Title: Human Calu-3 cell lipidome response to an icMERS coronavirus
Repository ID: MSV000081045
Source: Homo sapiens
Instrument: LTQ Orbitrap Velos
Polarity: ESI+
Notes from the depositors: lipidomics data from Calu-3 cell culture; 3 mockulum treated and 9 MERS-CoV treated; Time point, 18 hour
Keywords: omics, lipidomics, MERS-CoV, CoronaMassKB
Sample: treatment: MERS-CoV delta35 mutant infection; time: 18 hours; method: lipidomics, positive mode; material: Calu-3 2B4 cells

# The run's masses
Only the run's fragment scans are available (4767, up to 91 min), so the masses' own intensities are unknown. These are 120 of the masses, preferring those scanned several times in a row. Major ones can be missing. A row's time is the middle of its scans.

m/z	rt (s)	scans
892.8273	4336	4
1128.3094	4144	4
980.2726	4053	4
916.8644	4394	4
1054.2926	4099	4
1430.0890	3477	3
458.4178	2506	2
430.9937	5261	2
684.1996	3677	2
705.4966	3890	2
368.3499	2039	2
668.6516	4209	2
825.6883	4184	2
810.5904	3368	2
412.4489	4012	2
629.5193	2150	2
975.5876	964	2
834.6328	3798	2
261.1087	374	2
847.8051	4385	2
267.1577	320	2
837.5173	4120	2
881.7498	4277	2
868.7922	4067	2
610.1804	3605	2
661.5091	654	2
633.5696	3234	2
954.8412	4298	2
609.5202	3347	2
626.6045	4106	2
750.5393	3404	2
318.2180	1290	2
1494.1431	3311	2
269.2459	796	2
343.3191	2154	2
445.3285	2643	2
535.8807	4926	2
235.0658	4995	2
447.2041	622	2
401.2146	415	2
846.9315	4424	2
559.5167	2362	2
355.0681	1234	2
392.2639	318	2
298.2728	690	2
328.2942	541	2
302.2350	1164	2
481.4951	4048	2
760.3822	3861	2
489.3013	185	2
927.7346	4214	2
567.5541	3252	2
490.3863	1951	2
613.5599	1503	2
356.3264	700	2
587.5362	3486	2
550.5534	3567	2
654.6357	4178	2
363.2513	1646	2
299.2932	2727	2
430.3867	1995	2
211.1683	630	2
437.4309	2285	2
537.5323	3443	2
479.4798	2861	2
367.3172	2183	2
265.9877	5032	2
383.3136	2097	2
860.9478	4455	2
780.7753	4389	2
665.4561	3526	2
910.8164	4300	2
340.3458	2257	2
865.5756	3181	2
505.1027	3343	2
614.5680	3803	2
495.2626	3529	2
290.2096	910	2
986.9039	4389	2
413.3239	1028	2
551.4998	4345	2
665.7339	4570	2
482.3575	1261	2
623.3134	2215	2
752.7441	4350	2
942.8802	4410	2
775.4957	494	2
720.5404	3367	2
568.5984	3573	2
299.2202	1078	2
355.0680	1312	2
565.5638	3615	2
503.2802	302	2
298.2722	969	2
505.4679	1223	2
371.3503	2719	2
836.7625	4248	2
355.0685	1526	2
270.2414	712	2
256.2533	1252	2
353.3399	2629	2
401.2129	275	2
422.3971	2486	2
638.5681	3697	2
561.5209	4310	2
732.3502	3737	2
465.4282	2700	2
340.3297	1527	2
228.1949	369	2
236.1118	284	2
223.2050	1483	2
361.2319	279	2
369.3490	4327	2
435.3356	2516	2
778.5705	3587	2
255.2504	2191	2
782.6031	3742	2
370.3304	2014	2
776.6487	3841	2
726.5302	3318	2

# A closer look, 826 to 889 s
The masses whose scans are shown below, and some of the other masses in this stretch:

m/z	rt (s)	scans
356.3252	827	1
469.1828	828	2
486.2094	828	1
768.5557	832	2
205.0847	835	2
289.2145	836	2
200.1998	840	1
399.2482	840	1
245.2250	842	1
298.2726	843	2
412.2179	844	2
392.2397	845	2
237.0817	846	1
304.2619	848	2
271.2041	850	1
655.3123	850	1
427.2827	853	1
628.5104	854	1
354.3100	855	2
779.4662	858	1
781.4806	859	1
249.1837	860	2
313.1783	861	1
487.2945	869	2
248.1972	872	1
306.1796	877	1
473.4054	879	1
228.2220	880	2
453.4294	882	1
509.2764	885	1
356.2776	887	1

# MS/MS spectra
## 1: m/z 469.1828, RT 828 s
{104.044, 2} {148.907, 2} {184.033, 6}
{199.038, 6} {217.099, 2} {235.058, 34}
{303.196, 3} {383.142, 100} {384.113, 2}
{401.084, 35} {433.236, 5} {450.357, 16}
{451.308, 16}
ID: Tentative composition C26H29O8+. A better scan would help confirm this. Much of the strong signal is not assigned to this ion.

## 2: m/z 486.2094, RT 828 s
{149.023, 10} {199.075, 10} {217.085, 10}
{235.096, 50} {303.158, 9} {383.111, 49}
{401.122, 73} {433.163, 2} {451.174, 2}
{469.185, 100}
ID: Tentative composition C26H32NO8+. Estimated probability 0.81.
Peak formulas, by exact mass:
  469.185 C26H29O8+ (NH3 lost)
  401.122 C21H21O8+ (C5H11N lost)
  383.111 C21H19O7+ (C5H13NO lost)
  303.158 C18H23O4+ (C8H9NO4 lost)
  235.096 C13H15O4+
  217.085 C13H13O3+
  199.075 C13H11O2+
  149.023 C8H5O3+

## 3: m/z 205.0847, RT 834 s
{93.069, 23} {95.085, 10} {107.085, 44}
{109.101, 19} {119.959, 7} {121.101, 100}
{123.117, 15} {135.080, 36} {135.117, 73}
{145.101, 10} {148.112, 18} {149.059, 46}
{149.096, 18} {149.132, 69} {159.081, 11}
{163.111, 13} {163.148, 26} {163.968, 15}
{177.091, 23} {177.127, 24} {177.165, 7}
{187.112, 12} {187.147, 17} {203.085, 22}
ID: Tentative composition C12H13O3+.

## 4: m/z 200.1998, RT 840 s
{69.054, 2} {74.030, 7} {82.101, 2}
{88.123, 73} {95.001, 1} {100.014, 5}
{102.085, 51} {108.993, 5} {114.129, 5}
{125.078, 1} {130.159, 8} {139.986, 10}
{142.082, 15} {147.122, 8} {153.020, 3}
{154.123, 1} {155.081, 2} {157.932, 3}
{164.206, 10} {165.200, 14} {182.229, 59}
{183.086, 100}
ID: Tentative composition C12H26NO+. Much of the strong signal is not assigned to this ion.

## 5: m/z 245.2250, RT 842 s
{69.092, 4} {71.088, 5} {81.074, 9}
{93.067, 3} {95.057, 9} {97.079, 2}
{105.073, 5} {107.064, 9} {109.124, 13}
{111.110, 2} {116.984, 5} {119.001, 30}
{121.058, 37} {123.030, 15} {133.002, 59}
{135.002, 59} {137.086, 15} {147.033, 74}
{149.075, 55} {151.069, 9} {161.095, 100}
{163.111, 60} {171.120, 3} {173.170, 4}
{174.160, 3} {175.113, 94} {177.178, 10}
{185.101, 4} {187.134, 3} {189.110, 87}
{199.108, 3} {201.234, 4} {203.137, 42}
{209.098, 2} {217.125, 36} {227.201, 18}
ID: Ion formula C18H29+; adduct and structure open. A better scan would help confirm this. Much of the strong signal is not assigned to this ion.

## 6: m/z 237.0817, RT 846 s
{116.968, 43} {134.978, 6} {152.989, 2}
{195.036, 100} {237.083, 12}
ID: Reads as inorganic or metal-containing ion. Estimated probability 0.93.

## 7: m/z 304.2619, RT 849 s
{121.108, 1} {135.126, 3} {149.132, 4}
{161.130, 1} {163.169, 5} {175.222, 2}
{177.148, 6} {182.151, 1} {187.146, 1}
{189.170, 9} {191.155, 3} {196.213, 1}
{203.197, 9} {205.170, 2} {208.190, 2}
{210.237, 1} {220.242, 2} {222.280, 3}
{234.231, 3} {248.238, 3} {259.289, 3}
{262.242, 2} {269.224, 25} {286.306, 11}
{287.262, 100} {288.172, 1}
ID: Ion formula C20H34NO+; adduct and structure open. A better scan would help confirm this.

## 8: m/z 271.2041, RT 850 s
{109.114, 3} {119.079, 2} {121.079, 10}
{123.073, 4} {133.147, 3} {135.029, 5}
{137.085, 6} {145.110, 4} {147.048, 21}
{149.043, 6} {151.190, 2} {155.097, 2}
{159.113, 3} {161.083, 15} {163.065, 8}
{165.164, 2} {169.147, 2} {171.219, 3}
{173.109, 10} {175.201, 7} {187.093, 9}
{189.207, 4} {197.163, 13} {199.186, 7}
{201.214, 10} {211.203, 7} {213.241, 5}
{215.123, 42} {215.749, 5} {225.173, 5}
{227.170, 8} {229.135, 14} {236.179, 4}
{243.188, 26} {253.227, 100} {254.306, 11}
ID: Ion formula C19H27O+; adduct and structure open. A better scan would help confirm this. Much of the strong signal is not assigned to this ion.

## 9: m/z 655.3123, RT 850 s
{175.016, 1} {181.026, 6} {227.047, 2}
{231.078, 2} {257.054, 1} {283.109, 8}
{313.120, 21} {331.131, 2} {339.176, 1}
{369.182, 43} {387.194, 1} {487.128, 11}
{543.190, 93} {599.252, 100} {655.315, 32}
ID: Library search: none. Formula candidates: C40H44N2NaO5+, score 0.24. Neutral losses: C4H8 to 599.252.

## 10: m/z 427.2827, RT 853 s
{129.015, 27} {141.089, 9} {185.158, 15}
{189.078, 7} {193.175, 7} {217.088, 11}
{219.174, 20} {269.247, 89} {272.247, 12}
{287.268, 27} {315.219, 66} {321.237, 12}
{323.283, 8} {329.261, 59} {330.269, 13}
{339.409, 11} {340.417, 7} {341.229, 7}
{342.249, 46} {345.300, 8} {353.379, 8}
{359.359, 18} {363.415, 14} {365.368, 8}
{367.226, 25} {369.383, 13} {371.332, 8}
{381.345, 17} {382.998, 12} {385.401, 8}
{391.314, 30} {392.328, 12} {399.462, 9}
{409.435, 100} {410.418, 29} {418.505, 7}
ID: Tentative composition C27H39O4+. A better scan would help confirm this.

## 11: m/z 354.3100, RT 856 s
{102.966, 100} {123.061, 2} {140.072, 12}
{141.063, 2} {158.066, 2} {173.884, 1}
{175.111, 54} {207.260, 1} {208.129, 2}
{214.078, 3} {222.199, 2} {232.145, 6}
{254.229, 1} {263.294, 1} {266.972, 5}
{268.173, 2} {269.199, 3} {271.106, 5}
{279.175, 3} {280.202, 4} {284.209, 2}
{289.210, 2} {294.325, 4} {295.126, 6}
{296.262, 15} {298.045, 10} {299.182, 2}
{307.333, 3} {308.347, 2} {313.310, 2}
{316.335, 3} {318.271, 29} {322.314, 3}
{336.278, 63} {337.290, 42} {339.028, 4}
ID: Reads as siloxane background ion. A better scan would help confirm this. Estimated probability 0.93.

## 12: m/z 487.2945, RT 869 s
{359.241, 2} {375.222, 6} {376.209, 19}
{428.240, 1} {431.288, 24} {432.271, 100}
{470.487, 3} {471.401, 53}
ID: Ion formula C29H44O4P+; adduct and structure open. A better scan would help confirm this. Much of the strong signal is not assigned to this ion.

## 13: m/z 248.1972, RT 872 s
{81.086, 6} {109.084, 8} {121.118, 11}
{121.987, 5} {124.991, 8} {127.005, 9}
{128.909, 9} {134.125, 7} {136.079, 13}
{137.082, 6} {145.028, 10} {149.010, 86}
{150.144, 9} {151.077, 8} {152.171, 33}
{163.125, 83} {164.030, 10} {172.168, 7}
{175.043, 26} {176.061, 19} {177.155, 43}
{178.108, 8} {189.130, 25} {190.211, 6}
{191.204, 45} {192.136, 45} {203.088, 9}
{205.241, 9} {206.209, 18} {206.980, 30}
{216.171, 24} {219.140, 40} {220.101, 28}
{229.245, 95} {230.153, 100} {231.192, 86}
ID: Tentative composition C14H27NNaO+. Another ion of the same compound would help confirm this. Much of the strong signal is not assigned to this ion.

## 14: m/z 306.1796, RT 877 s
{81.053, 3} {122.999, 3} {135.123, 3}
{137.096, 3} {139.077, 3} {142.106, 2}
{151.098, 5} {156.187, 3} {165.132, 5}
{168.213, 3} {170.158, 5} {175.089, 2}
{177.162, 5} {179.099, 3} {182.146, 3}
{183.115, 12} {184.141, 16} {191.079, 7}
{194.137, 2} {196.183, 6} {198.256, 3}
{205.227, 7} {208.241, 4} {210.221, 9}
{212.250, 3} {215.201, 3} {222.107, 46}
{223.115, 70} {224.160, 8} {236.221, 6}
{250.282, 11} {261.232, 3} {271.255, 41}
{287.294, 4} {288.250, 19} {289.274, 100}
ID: Tentative composition C16H24N3O3+. A better scan would help confirm this. Much of the strong signal is not assigned to this ion.

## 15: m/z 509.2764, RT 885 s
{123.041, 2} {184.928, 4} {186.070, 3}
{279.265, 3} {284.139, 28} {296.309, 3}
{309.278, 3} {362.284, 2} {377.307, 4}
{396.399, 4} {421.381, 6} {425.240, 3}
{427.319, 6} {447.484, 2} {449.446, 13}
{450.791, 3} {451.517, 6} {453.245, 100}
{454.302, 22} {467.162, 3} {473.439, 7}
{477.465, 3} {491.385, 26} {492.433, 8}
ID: Ion formula C29H43NaO4P+; adduct and structure open. Another ion of the same compound would help confirm this.

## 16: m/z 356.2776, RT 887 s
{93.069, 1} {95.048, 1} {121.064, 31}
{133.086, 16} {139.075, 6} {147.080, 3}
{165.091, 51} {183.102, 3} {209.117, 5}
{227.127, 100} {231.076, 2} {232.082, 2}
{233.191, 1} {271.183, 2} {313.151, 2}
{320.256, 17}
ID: [M+NH4]+ of C20H34O4; best candidate, uncertain: CC(C)(C)CC(C)(C)c1ccc(OCCOCCOCCO)cc1. Estimated probability 0.65.
Peak formulas, by exact mass:
  227.127 C12H19O4+ (C8H19N lost)
  165.091 C10H13O2+
  139.075 C8H11O2+
  121.064 C8H9O+
Structure candidates for C20H34O4 [M+NH4]+, most likely first:
  CC(C)(C)CC(C)(C)c1ccc(OCCOCCOCCO)cc1 (0.65)
  CCCCCC(C)(C)c1ccc(OCCOCCOCCO)cc1 (0.06)
  not listed (0.29)

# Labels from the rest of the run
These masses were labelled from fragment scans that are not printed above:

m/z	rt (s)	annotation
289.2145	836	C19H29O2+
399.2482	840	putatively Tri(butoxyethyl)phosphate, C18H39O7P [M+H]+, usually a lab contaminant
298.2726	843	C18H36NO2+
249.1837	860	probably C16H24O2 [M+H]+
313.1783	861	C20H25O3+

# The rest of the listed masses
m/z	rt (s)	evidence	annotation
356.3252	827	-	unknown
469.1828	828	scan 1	tentatively C26H29O8+ (the spectrum may be mixed)
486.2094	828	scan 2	tentatively C26H32NO8+
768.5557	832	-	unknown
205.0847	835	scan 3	tentatively C12H13O3+
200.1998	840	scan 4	tentatively C12H26NO+ (the spectrum may be mixed)
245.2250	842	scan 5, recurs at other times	probably C18H29+ (the spectrum may be mixed) (perhaps background, or a peak's tail)
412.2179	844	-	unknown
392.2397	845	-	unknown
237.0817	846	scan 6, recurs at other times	probably an inorganic or metal-containing ion (perhaps background, or a peak's tail)
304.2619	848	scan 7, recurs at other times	probably C20H34NO+ (perhaps background, or a peak's tail)
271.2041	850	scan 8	probably C19H27O+ (the spectrum may be mixed)
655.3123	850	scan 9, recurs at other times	unknown (perhaps background, or a peak's tail)
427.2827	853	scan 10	tentatively C27H39O4+
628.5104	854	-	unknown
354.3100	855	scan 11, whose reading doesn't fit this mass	unknown
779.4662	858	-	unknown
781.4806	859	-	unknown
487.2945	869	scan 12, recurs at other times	probably C29H44O4P+ (the spectrum may be mixed) (perhaps background, or a peak's tail)
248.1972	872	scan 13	tentatively C14H27NNaO+ (the spectrum may be mixed)
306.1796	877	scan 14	tentatively C16H24N3O3+ (the spectrum may be mixed)
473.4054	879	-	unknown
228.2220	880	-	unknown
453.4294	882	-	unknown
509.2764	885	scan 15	probably C29H43NaO4P+
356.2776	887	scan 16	tentatively CC(C)(C)CC(C)(C)c1ccc(OCCOCCOCCO)cc1, C20H34O4 [M+NH4]+, usually a lab contaminant